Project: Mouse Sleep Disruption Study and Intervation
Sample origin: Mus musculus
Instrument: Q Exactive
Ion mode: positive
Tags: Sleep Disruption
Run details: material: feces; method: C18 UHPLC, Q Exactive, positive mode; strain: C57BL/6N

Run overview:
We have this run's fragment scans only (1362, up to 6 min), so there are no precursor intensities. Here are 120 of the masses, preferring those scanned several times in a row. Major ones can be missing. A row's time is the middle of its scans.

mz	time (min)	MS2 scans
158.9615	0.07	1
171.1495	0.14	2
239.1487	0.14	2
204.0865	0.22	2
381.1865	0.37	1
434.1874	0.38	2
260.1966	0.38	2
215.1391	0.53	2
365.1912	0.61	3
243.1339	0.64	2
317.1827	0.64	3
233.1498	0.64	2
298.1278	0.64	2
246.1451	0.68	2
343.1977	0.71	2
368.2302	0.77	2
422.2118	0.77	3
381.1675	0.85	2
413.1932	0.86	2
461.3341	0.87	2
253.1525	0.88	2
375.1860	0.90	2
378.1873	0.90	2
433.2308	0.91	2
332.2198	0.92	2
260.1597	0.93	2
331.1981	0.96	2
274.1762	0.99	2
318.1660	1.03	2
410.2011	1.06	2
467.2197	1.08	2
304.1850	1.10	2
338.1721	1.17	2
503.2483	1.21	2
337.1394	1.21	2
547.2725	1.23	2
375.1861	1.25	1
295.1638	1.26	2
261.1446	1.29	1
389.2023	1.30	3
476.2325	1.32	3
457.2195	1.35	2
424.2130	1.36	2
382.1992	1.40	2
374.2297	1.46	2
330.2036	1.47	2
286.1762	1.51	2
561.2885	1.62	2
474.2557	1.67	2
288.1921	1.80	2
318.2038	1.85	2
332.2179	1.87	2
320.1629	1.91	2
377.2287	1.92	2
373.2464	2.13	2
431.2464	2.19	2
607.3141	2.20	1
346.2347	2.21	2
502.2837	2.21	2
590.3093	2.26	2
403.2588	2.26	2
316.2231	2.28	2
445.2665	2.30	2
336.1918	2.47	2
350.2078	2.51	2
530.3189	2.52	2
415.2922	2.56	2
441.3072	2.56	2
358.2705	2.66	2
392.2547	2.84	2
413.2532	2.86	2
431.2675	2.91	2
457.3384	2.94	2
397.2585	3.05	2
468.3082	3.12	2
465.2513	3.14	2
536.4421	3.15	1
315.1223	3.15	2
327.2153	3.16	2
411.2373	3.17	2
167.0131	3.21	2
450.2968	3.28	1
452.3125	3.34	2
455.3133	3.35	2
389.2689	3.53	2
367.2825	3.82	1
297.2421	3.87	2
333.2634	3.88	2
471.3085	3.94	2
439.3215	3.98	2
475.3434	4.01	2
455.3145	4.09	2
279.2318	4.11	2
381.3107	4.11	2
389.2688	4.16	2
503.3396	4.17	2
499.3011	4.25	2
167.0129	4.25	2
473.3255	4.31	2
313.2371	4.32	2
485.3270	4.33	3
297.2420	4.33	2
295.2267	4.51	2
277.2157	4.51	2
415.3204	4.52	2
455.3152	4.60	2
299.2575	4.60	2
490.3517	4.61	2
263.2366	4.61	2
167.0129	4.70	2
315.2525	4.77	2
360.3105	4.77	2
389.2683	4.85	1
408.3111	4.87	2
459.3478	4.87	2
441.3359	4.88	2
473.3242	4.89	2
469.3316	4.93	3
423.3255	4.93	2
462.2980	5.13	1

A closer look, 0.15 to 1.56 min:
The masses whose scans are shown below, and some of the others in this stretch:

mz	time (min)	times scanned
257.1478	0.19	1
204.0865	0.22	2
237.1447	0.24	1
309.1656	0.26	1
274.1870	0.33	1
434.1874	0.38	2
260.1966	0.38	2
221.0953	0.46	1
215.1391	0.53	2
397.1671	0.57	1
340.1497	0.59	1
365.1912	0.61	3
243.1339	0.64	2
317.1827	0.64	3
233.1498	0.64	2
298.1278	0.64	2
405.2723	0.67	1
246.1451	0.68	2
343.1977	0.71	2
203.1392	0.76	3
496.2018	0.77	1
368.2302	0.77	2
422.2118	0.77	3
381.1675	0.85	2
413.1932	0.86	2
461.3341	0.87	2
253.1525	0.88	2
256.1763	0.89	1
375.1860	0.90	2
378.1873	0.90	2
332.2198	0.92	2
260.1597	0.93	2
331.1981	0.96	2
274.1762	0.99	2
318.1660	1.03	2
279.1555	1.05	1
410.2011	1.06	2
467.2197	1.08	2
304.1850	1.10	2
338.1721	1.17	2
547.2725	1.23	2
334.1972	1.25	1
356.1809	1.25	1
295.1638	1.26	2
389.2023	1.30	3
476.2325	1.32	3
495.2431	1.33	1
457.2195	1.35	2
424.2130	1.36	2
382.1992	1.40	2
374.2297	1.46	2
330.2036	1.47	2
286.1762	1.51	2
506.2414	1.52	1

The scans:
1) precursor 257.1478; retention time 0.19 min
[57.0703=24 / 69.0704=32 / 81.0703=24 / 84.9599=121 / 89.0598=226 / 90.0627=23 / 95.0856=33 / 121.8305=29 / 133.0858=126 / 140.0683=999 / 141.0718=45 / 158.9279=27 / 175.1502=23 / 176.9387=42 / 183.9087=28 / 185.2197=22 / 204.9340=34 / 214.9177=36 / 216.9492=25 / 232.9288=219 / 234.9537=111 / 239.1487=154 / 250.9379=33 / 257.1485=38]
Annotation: Composition C10H22N2NaO4+; not identified further. (p = 0.96).
Peak assignments: 257.1485: C10H22N2NaO4+ precursor; 140.0683: C5H11NNaO2+; 133.0858: C6H13O3+; 89.0598: C4H9O2+

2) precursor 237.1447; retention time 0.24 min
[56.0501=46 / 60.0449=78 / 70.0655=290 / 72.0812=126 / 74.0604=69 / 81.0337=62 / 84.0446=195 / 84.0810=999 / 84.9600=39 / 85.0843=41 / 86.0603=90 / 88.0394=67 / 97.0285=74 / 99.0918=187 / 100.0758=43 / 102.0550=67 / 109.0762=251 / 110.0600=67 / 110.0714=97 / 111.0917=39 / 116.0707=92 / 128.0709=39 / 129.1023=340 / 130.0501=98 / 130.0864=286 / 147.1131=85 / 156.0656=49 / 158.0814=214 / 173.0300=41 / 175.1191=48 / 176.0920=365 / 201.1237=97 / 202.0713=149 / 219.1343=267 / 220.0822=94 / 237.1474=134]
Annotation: Best ion formula, uncertain: C9H21N2O5+. (p = 0.69).
Peak assignments: 237.1474: C9H21N2O5+ precursor; 219.1343: C9H19N2O4+; 201.1237: C9H17N2O3+; 176.0920: C7H14NO4+; 158.0814: C7H12NO3+; 156.0656: C7H10NO3+; 147.1131: C6H15N2O2+; 130.0864: C6H12NO2+; 130.0501: C5H8NO3+; 116.0707: C5H10NO2+; 110.0600: C6H8NO+; 109.0762: C6H9N2+; 102.0550: C4H8NO2+; 100.0758: C5H10NO+; 99.0918: C5H11N2+; 97.0285: C5H5O2+; 88.0394: C3H6NO2+; 86.0603: C4H8NO+; 84.0810: C5H10N+; 84.0446: C4H6NO+; 81.0337: C5H5O+; 74.0604: C3H8NO+; 72.0812: C4H10N+; 70.0655: C4H8N+; 60.0449: C2H6NO+; 56.0501: C3H6N+
Candidates for C9H20N2O5 [M+H]+, with the chance of each: 8% NCCCNC1C(O)OC(CO)C(O)C1O (in silico); 3% NCCCNC(C=O)C(O)C(O)C(O)CO (in silico); 89% not listed

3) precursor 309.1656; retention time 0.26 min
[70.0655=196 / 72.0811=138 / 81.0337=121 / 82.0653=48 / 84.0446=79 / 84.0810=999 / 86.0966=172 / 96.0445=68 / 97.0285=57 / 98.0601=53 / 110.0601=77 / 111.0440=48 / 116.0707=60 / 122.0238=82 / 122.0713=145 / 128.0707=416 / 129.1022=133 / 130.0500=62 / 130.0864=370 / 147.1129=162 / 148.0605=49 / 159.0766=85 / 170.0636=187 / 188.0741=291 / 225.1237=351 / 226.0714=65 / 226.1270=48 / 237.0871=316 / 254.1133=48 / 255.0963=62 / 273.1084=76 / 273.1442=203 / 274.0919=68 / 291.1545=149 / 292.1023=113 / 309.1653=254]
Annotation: Ion C12H25N2O7+, likely [M+H]+ of C12H24N2O7; structure open. (p = 1.00).
Peak assignments: 309.1653: C12H25N2O7+ precursor; 291.1545: C12H23N2O6+; 273.1442: C12H21N2O5+; 225.1237: C11H17N2O3+; 159.0766: C6H11N2O3+; 148.0605: C5H10NO4+; 147.1129: C6H15N2O2+; 130.0864: C6H12NO2+; 130.0500: C5H8NO3+; 128.0707: C6H10NO2+; 122.0238: C6H4NO2+; 116.0707: C5H10NO2+; 111.0440: C6H7O2+; 110.0601: C6H8NO+; 98.0601: C5H8NO+; 97.0285: C5H5O2+; 96.0445: C5H6NO+; 86.0966: C5H12N+; 84.0810: C5H10N+; 84.0446: C4H6NO+; 82.0653: C5H8N+; 81.0337: C5H5O+; 72.0811: C4H10N+; 70.0655: C4H8N+
Candidates for C12H24N2O7 [M+H]+, with the chance of each: 48% fructosyl-lysine, NC(CCCCNCC(=O)C(O)C(O)C(O)CO)C(=O)O; 4% NCCCCC(NCC(=O)C(O)C(O)C(O)CO)C(=O)O; 48% not listed

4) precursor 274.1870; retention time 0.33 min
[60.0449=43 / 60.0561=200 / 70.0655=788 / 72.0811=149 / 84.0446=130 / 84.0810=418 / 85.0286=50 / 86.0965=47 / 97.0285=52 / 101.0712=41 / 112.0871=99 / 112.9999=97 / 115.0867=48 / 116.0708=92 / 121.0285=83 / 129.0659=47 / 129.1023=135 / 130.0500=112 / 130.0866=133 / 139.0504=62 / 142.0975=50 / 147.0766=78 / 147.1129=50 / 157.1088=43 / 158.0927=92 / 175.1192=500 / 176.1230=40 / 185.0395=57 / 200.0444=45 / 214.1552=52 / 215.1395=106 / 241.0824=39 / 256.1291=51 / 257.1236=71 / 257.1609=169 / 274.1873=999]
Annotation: Ion C11H24N5O3+, likely [M+H]+ of C11H23N5O3; structure open. (p = 0.95). Likely class: Carboxylic acids and derivatives.
Peak assignments: 274.1873: C11H24N5O3+ precursor; 257.1609: C11H21N4O3+; 215.1395: C10H19N2O3+; 214.1552: C10H20N3O2+; 175.1192: C6H15N4O2+; 158.0927: C6H12N3O2+; 157.1088: C6H13N4O+; 147.1129: C6H15N2O2+; 147.0766: C5H11N2O3+; 142.0975: C6H12N3O+; 139.0504: C6H7N2O2+; 130.0866: C6H12NO2+; 130.0500: C5H8NO3+; 129.0659: C5H9N2O2+; 121.0285: C7H5O2+; 116.0708: C5H10NO2+; 115.0867: C5H11N2O+; 112.0871: C5H10N3+; 101.0712: C4H9N2O+; 97.0285: C5H5O2+; 86.0965: C5H12N+; 85.0286: C4H5O2+; 84.0810: C5H10N+; 84.0446: C4H6NO+; 72.0811: C4H10N+; 70.0655: C4H8N+; 60.0449: C2H6NO+
Candidates for C11H23N5O3 [M+H]+, with the chance of each: 6% Arg-Val, CC(C)C(NC(=O)C(N)CCCNC(=N)N)C(=O)O; 4% Valylarginine, CC(C)C(N)C(=O)NC(CCCNC(=N)N)C(=O)O; 90% not listed

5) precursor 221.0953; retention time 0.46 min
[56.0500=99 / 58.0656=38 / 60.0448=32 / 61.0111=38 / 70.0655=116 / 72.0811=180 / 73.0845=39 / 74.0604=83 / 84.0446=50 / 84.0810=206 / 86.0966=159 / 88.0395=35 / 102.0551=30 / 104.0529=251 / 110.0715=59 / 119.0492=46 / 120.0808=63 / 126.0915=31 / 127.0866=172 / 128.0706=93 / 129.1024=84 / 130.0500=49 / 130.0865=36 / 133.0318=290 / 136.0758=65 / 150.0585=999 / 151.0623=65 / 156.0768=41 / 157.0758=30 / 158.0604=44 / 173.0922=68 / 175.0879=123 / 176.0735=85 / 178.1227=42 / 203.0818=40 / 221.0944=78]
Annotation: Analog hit: Glycyl-dl-methionine | CSCCC(NC(=O)CN)C(=O)O | [M+H]+ | delta +14.0157 | +CH2. Ion C8H17N2O3S+, neutral C8H16N2O3S. The formula is firmer than the structure.
Peak assignments: 221.0944: C8H17N2O3S+ precursor; 173.0922: C7H13N2O3+; 150.0585: C5H12NO2S+; 136.0758: C8H10NO+; 133.0318: C5H9O2S+; 130.0865: C6H12NO2+; 130.0500: C5H8NO3+; 128.0706: C6H10NO2+; 127.0866: C6H11N2O+; 126.0915: C7H12NO+; 104.0529: C4H10NS+; 102.0551: C4H8NO2+; 86.0966: C5H12N+; 84.0810: C5H10N+; 84.0446: C4H6NO+; 74.0604: C3H8NO+; 72.0811: C4H10N+; 70.0655: C4H8N+; 61.0111: C2H5S+; 60.0448: C2H6NO+; 56.0500: C3H6N+

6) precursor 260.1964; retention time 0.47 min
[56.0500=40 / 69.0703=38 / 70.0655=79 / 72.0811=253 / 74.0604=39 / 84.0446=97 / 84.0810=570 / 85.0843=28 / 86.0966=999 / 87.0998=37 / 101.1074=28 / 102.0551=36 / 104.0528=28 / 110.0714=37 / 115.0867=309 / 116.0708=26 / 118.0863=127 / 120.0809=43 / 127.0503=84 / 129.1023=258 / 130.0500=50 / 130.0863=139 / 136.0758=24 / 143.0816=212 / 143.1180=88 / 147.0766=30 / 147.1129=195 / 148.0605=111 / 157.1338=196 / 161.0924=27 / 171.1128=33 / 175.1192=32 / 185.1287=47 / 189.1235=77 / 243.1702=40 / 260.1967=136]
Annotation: Tentative: Lysyl-Isoleucine (C12H25N3O3, [M+H]+), CCC(C)C(NC(=O)C(N)CCCCN)C(=O)O, or a close isomer. Belongs to Carboxylic acids and derivatives.
Peak assignments: 260.1967: C12H26N3O3+ precursor; 243.1702: C12H23N2O3+; 171.1128: C8H15N2O2+; 147.1129: C6H15N2O2+; 147.0766: C5H11N2O3+; 143.1180: C7H15N2O+; 130.0863: C6H12NO2+; 130.0500: C5H8NO3+; 118.0863: C5H12NO2+; 116.0708: C5H10NO2+; 102.0551: C4H8NO2+; 101.1074: C5H13N2+; 86.0966: C5H12N+; 84.0810: C5H10N+; 84.0446: C4H6NO+; 72.0811: C4H10N+; 70.0655: C4H8N+; 69.0703: C5H9+; 56.0500: C3H6N+

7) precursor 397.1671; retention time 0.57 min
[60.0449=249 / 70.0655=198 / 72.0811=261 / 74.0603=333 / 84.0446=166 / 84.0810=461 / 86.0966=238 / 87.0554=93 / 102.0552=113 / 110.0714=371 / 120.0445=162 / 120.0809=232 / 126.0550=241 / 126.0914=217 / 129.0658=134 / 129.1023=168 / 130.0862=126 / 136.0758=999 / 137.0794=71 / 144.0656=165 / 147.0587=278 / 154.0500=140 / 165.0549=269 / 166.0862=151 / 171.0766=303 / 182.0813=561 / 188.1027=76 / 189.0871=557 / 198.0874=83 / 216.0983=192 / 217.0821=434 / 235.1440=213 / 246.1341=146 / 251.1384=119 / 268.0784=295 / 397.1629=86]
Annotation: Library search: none. Formula: undetermined. Low-mass fragments fit 171.0766 C7H11N2O3+, 144.0656 C6H10NO3+, 129.0658 C5H9N2O2+, 102.0552 C4H8NO2+, 87.0554 C3H7N2O+, 86.0966 C5H12N+, 84.0810 C5H10N+, 84.0446 C4H6NO+, 74.0603 C3H8NO+, 72.0811 C4H10N+, 70.0655 C4H8N+, 60.0449 C2H6NO+. Often a marker: 86.0966 (leucine or isoleucine immonium), 84.0810 (lysine or pipecolate immonium), 84.0446 (glutamate or glutamine fragment); isomers are possible.

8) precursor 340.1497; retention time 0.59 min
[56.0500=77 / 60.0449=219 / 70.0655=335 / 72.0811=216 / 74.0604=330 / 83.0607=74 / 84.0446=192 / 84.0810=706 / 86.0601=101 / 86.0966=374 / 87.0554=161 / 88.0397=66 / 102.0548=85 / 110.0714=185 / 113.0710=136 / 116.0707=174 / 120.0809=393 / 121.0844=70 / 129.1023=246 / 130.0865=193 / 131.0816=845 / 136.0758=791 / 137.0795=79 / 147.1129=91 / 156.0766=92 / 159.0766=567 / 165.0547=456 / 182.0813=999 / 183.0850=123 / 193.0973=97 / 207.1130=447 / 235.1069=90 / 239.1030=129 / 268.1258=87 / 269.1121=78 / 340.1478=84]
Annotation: Ion C15H22N3O6+, likely [M+H]+ of C15H21N3O6; structure open. (p = 0.99).
Peak assignments: 340.1478: C15H22N3O6+ precursor; 269.1121: C12H17N2O5+; 239.1030: C11H15N2O4+; 235.1069: C12H15N2O3+; 207.1130: C11H15N2O2+; 193.0973: C10H13N2O2+; 182.0813: C9H12NO3+; 165.0547: C9H9O3+; 159.0766: C6H11N2O3+; 156.0766: C6H10N3O2+; 147.1129: C6H15N2O2+; 136.0758: C8H10NO+; 131.0816: C5H11N2O2+; 130.0865: C6H12NO2+; 116.0707: C5H10NO2+; 113.0710: C5H9N2O+; 110.0714: C5H8N3+; 102.0548: C4H8NO2+; 88.0397: C3H6NO2+; 87.0554: C3H7N2O+; 86.0966: C5H12N+; 86.0601: C4H8NO+; 84.0810: C5H10N+; 84.0446: C4H6NO+; 83.0607: C4H7N2+; 74.0604: C3H8NO+; 72.0811: C4H10N+; 70.0655: C4H8N+; 60.0449: C2H6NO+; 56.0500: C3H6N+
Candidates for C15H21N3O6 [M+H]+, with the chance of each: 15% Ser-Ala-Tyr, CC(NC(=O)C(N)CO)C(=O)NC(Cc1ccc(O)cc1)C(=O)O; 85% not listed

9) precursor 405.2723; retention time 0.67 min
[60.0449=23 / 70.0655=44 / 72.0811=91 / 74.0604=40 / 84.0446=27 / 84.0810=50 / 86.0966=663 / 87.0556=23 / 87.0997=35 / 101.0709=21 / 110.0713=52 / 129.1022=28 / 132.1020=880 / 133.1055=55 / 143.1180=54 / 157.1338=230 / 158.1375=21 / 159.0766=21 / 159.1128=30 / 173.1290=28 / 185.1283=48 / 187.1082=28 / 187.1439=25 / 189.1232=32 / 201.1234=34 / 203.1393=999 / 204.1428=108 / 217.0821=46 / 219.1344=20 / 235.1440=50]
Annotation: Composition C18H37N4O6+; not identified further. (p = 0.93).
Peak assignments: 217.0821: C8H13N2O5+; 203.1393: C9H19N2O3+; 185.1283: C9H17N2O2+; 157.1338: C8H17N2O+; 143.1180: C7H15N2O+; 132.1020: C6H14NO2+; 110.0713: C5H8N3+; 86.0966: C5H12N+; 84.0810: C5H10N+; 74.0604: C3H8NO+; 72.0811: C4H10N+; 70.0655: C4H8N+

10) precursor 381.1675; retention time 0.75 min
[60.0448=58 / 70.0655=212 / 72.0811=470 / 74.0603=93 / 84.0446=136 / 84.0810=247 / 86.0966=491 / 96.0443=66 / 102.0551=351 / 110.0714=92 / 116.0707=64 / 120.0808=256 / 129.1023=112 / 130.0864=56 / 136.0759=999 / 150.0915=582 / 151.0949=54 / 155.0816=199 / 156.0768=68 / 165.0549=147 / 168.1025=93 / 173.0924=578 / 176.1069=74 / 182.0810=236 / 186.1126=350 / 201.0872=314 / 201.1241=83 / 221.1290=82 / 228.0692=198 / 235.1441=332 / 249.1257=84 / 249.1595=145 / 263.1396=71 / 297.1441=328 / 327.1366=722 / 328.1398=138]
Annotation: Level 4: C16H21FN6O4 | [M+H]+.
Peak assignments: 327.1366: C16H16FN6O+; 297.1441: C12H19N5O4+•; 249.1595: C14H21N2O2+; 249.1257: C11H14FN6+; 228.0692: C13H9FN2O+•; 201.1241: C9H17N2O3+; 201.0872: C8H13N2O4+; 186.1126: C9H16NO3+; 182.0810: C9H12NO3+; 176.1069: C11H14NO+; 173.0924: C7H13N2O3+; 165.0549: C9H9O3+; 156.0768: C6H10N3O2+; 155.0816: C7H11N2O2+; 150.0915: C9H12NO+; 136.0759: C8H10NO+; 130.0864: C6H12NO2+; 116.0707: C5H10NO2+; 110.0714: C5H8N3+; 102.0551: C4H8NO2+; 96.0443: C5H6NO+; 86.0966: C5H12N+; 84.0810: C5H10N+; 84.0446: C4H6NO+; 74.0603: C3H8NO+; 72.0811: C4H10N+; 70.0655: C4H8N+; 60.0448: C2H6NO+

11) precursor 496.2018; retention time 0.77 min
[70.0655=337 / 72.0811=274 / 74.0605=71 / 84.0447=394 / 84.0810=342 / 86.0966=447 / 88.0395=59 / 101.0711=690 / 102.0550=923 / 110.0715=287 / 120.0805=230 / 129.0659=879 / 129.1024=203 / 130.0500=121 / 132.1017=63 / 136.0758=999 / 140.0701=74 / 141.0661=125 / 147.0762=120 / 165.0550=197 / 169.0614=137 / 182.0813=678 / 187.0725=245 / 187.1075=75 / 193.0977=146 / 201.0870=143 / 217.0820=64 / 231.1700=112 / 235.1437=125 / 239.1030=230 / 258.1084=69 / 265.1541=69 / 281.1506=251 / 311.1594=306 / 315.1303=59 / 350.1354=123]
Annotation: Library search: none. Formula: undetermined. Low-mass fragments fit 147.0762 C5H11N2O3+, 141.0661 C6H9N2O2+, 130.0500 C5H8NO3+, 129.0659 C5H9N2O2+, 102.0550 C4H8NO2+, 101.0711 C4H9N2O+, 88.0395 C3H6NO2+, 86.0966 C5H12N+, 84.0810 C5H10N+, 84.0447 C4H6NO+, 74.0605 C3H8NO+, 72.0811 C4H10N+, 70.0655 C4H8N+. Often a marker: 86.0966 (leucine or isoleucine immonium), 84.0810 (lysine or pipecolate immonium), 84.0447 (glutamate or glutamine fragment); isomers are possible.

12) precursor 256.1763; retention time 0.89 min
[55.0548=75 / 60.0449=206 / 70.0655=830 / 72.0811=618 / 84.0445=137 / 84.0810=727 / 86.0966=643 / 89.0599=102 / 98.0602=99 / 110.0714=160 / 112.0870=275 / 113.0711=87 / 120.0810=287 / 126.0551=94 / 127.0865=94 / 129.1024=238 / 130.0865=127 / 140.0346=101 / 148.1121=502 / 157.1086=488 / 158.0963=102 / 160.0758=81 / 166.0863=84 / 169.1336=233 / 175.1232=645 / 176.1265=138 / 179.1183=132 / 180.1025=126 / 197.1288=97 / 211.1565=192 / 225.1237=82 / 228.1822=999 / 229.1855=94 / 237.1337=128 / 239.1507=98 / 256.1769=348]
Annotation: Ion C11H22N5O2+, likely [M+H]+ of C11H21N5O2; structure open. (p = 0.76).
Peak assignments: 256.1769: C11H22N5O2+ precursor; 239.1507: C11H19N4O2+; 228.1822: C10H22N5O+; 211.1565: C10H19N4O+; 197.1288: C10H17N2O2+; 179.1183: C10H15N2O+; 169.1336: C9H17N2O+; 166.0863: C9H12NO2+; 157.1086: C6H13N4O+; 130.0865: C6H12NO2+; 127.0865: C6H11N2O+; 126.0551: C6H8NO2+; 113.0711: C5H9N2O+; 112.0870: C5H10N3+; 110.0714: C5H8N3+; 98.0602: C5H8NO+; 86.0966: C5H12N+; 84.0810: C5H10N+; 84.0445: C4H6NO+; 72.0811: C4H10N+; 70.0655: C4H8N+; 60.0449: C2H6NO+; 55.0548: C4H7+
Candidates for C11H21N5O2 [M+H]+, with the chance of each: 12% CC(C)C1NC(=O)C(CCCNC(=N)N)NC1=O (in silico); 88% not listed

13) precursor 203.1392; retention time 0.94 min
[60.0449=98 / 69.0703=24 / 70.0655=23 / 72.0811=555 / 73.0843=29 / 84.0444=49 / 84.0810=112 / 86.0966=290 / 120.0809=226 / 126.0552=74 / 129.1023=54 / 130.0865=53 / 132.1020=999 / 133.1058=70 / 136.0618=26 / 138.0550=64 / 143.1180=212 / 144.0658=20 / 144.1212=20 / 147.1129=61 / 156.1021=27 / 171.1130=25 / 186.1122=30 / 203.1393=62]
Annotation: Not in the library, but it fragments like Gly-Ile (CCC(C)C(NC(=O)CN)C(=O)O) offset by +14.0157 = +CH2. Likely C9H18N2O3, observed as [M+H]+. The scaffold is a hypothesis.
Peak assignments: 203.1393: C9H19N2O3+ precursor; 171.1130: C8H15N2O2+; 144.0658: C6H10NO3+; 143.1180: C7H15N2O+; 132.1020: C6H14NO2+; 130.0865: C6H12NO2+; 126.0552: C6H8NO2+; 86.0966: C5H12N+; 84.0810: C5H10N+; 84.0444: C4H6NO+; 72.0811: C4H10N+; 70.0655: C4H8N+; 69.0703: C5H9+; 60.0449: C2H6NO+

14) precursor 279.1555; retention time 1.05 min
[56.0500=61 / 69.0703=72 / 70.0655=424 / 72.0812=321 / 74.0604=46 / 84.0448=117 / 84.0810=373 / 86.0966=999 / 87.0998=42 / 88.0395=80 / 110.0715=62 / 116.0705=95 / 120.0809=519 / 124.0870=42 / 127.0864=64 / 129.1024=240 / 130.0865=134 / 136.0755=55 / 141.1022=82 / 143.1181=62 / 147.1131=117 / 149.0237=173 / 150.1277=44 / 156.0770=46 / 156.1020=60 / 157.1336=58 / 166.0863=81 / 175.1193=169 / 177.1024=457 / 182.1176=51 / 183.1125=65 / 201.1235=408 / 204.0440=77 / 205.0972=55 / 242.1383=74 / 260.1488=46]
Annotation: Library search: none. Ranked ion formulas (unconfirmed): C11H23N2O6+ 0.26. Losses from the precursor: C5H8O4 to 147.1131. Low-mass fragments fit 130.0865 C6H12NO2+, 116.0705 C5H10NO2+, 88.0395 C3H6NO2+, 86.0966 C5H12N+, 84.0810 C5H10N+, 84.0448 C4H6NO+, 72.0812 C4H10N+, 70.0655 C4H8N+, 69.0703 C5H9+, 56.0500 C3H6N+. Often a marker: 86.0966 (leucine or isoleucine immonium), 84.0810 (lysine or pipecolate immonium), 70.0655 (proline immonium); isomers are possible.

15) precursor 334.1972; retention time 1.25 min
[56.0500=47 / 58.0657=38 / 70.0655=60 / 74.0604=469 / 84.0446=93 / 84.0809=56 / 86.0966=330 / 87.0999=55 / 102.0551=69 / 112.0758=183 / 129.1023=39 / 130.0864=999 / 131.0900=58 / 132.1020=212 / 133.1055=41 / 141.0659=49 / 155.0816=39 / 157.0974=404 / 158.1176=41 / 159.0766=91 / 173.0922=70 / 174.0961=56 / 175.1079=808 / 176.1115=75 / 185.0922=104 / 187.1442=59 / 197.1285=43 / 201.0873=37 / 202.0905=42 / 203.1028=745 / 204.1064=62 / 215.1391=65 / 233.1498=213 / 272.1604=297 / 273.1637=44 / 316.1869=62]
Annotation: [M+H]+ of C14H27N3O6; a weak lead is Thr-Thr-Leu, CC(C)CC(NC(=O)C(NC(=O)C(N)C(C)O)C(C)O)C(=O)O or something close to it. (p = 0.51). Likely class: Polypeptides.
Peak assignments: 316.1869: C14H26N3O5+; 272.1604: C12H22N3O4+; 233.1498: C10H21N2O4+; 215.1391: C10H19N2O3+; 203.1028: C8H15N2O4+; 197.1285: C10H17N2O2+; 187.1442: C9H19N2O2+; 185.0922: C8H13N2O3+; 175.1079: C7H15N2O3+; 173.0922: C7H13N2O3+; 159.0766: C6H11N2O3+; 158.1176: C8H16NO2+; 157.0974: C7H13N2O2+; 141.0659: C6H9N2O2+; 132.1020: C6H14NO2+; 130.0864: C6H12NO2+; 112.0758: C6H10NO+; 102.0551: C4H8NO2+; 86.0966: C5H12N+; 84.0809: C5H10N+; 84.0446: C4H6NO+; 74.0604: C3H8NO+; 70.0655: C4H8N+; 56.0500: C3H6N+
Candidates for C14H27N3O6 [M+H]+, with the chance of each: 15% Thr-Thr-Leu, CC(C)CC(NC(=O)C(NC(=O)C(N)C(C)O)C(C)O)C(=O)O; 11% Thr-Thr-Ile, CCC(C)C(NC(=O)C(NC(=O)C(N)C(C)O)C(C)O)C(=O)O; 74% not listed

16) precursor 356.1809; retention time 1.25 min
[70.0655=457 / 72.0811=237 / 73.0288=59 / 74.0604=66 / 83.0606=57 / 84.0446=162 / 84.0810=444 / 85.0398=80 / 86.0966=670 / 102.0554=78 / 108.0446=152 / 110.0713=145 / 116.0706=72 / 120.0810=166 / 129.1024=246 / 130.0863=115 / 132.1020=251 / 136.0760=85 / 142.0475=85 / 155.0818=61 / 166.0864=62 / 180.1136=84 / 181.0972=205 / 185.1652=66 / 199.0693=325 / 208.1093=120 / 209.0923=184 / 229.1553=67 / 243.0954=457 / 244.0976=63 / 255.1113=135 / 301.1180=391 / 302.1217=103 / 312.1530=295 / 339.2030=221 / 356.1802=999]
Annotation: Comes out with scan 15, and the two masses fit one molecule, C14H27N3O6, as [M+H]+ there and [M+Na]+ here. So this ion is probably C14H27N3NaO6+.
Peak assignments: 356.1802: C14H27N3NaO6+ precursor; 312.1530: C12H23N3NaO5+; 243.0954: C8H16N2NaO5+; 229.1553: C11H21N2O3+; 199.0693: C6H12N2NaO4+; 185.1652: C10H21N2O+; 181.0972: C9H13N2O2+; 180.1136: C9H14N3O+; 166.0864: C9H12NO2+; 155.0818: C7H11N2O2+; 142.0475: C4H9NNaO3+; 136.0760: C8H10NO+; 132.1020: C6H14NO2+; 130.0863: C6H12NO2+; 116.0706: C5H10NO2+; 110.0713: C5H8N3+; 108.0446: C6H6NO+; 102.0554: C4H8NO2+; 86.0966: C5H12N+; 85.0398: C3H5N2O+; 84.0810: C5H10N+; 84.0446: C4H6NO+; 83.0606: C4H7N2+; 74.0604: C3H8NO+; 73.0288: C3H5O2+; 72.0811: C4H10N+; 70.0655: C4H8N+

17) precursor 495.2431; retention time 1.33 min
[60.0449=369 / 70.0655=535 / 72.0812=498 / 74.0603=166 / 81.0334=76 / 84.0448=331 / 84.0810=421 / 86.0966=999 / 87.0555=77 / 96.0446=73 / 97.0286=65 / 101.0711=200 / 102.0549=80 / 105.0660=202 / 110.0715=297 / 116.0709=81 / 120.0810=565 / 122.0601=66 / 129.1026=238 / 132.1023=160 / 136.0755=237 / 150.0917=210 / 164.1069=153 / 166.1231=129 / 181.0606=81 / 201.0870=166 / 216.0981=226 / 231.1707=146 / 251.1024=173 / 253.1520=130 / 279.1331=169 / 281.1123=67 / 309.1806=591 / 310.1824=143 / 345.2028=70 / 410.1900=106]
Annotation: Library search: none. Formula: undetermined. Low-mass fragments fit 166.1231 C10H16NO+, 150.0917 C9H12NO+, 132.1023 C6H14NO2+, 116.0709 C5H10NO2+, 105.0660 C3H9N2O2+, 102.0549 C4H8NO2+, 101.0711 C4H9N2O+, 96.0446 C5H6NO+, 87.0555 C3H7N2O+, 86.0966 C5H12N+, 84.0810 C5H10N+, 84.0448 C4H6NO+, 74.0603 C3H8NO+, 72.0812 C4H10N+, 70.0655 C4H8N+, 60.0449 C2H6NO+. Often a marker: 86.0966 (leucine or isoleucine immonium), 84.0810 (lysine or pipecolate immonium), 84.0448 (glutamate or glutamine fragment); isomers are possible.

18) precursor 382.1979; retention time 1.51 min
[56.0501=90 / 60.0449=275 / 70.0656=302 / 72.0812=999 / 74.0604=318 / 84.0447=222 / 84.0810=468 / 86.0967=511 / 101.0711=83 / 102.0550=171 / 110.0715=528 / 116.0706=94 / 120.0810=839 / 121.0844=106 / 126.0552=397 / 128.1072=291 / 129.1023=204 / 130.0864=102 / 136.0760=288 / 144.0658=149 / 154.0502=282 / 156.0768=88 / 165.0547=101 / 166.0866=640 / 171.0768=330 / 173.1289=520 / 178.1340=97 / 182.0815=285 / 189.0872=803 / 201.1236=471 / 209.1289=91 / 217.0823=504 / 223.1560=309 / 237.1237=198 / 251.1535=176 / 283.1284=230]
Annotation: Ion C18H28N3O6+, likely [M+H]+ of C18H27N3O6; structure open. (p = 0.92).
Peak assignments: 283.1284: C13H19N2O5+; 251.1535: C17H19N2+; 237.1237: C12H17N2O3+; 223.1560: C13H21NO2+•; 217.0823: C8H13N2O5+; 209.1289: C11H17N2O2+; 201.1236: C9H17N2O3+; 189.0872: C7H13N2O4+; 182.0815: C9H12NO3+; 178.1340: C10H16N3+; 173.1289: C8H17N2O2+; 171.0768: C7H11N2O3+; 166.0866: C9H12NO2+; 165.0547: C9H9O3+; 156.0768: C6H10N3O2+; 154.0502: C7H8NO3+; 144.0658: C6H10NO3+; 136.0760: C8H10NO+; 130.0864: C6H12NO2+; 128.1072: C7H14NO+; 126.0552: C6H8NO2+; 116.0706: C5H10NO2+; 110.0715: C5H8N3+; 102.0550: C4H8NO2+; 101.0711: C4H9N2O+; 86.0967: C5H12N+; 84.0810: C5H10N+; 84.0447: C4H6NO+; 74.0604: C3H8NO+; 72.0812: C4H10N+; 70.0656: C4H8N+; 60.0449: C2H6NO+; 56.0501: C3H6N+
Candidates for C18H27N3O6 [M+H]+, with the chance of each: 52% Val-Thr-Tyr, CC(C)C(N)C(=O)NC(C(=O)NC(Cc1ccc(O)cc1)C(=O)O)C(C)O; 3% Thr-Val-Tyr, CC(C)C(NC(=O)C(N)C(C)O)C(=O)NC(Cc1ccc(O)cc1)C(=O)O; 45% not listed

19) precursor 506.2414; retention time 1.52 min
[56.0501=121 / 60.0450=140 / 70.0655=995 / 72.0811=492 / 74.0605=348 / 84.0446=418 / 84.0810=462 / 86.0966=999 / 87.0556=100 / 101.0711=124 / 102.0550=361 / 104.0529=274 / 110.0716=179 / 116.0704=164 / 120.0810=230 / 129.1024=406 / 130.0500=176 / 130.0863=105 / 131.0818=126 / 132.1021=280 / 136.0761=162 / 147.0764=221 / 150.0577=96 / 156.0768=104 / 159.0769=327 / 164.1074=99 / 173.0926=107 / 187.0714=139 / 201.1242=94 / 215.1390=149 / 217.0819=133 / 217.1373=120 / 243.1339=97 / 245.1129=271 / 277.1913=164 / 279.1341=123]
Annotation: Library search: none. Formula: undetermined. Low-mass fragments fit 164.1074 C10H14NO+, 147.0764 C5H11N2O3+, 136.0761 C8H10NO+, 130.0500 C5H8NO3+, 116.0704 C5H10NO2+, 102.0550 C4H8NO2+, 101.0711 C4H9N2O+, 87.0556 C3H7N2O+, 86.0966 C5H12N+, 84.0810 C5H10N+, 84.0446 C4H6NO+, 74.0605 C3H8NO+, 72.0811 C4H10N+, 70.0655 C4H8N+, 60.0450 C2H6NO+, 56.0501 C3H6N+. Often a marker: 136.0761 (tyrosine immonium), 86.0966 (leucine or isoleucine immonium), 84.0810 (lysine or pipecolate immonium); isomers are possible.

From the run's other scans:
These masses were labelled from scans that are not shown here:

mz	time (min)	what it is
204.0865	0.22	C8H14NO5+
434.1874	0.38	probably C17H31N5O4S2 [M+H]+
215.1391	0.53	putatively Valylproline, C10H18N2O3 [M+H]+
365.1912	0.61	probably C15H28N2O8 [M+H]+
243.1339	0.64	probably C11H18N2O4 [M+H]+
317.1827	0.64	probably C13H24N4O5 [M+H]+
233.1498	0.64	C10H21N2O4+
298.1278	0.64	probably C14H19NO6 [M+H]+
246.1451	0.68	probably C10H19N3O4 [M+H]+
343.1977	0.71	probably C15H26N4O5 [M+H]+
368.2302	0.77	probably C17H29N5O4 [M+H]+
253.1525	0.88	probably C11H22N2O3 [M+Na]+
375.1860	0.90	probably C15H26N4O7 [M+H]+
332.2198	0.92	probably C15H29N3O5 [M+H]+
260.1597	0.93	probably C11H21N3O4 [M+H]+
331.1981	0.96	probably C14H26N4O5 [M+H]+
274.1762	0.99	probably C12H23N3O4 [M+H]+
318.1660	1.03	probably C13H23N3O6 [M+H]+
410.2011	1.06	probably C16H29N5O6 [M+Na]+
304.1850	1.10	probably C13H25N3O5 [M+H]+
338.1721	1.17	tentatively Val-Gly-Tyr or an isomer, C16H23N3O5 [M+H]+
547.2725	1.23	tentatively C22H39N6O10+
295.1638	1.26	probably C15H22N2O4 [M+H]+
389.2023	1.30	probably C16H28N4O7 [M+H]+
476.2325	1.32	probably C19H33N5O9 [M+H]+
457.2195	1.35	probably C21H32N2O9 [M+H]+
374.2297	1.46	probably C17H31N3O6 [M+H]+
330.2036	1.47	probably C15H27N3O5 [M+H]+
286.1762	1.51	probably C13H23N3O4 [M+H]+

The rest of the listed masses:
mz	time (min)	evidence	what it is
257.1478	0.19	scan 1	C10H22N2NaO4+
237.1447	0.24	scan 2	tentatively C9H21N2O5+
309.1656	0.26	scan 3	probably C12H24N2O7 [M+H]+
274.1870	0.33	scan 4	probably C11H23N5O3 [M+H]+
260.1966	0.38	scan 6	tentatively Lysyl-Isoleucine or an isomer, C12H25N3O3 [M+H]+
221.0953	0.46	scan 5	probably C8H16N2O3S [M+H]+
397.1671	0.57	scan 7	not assigned
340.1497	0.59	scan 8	probably C15H21N3O6 [M+H]+
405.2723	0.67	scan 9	C18H37N4O6+
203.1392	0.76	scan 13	probably C9H18N2O3 [M+H]+
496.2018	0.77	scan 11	not assigned
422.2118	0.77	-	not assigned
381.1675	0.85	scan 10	probably C16H21FN6O4 [M+H]+
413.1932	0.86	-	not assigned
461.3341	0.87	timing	probably [2M+H]+ of the molecule that gives 253.1525 (C11H22N2O3)
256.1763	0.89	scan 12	probably C11H21N5O2 [M+H]+
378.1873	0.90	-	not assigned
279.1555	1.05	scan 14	not assigned
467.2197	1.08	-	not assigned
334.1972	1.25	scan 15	tentatively Thr-Thr-Leu or an isomer, C14H27N3O6 [M+H]+
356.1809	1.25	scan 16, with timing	probably [M+Na]+ of the molecule that gives 334.1972 (tentatively Thr-Thr-Leu or an isomer)
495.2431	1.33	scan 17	not assigned
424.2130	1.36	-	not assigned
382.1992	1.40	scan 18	probably C18H27N3O6 [M+H]+
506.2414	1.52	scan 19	not assigned

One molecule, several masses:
- At 0.88 min, 2 masses probably come from one molecule, C11H22N2O3: 253.1525 [M+Na]+ and 461.3341 [2M+H]+.
- At 1.25 min, 2 masses probably come from one molecule, tentatively Thr-Thr-Leu or an isomer (C14H27N3O6): 334.1972 [M+H]+ and 356.1809 [M+Na]+.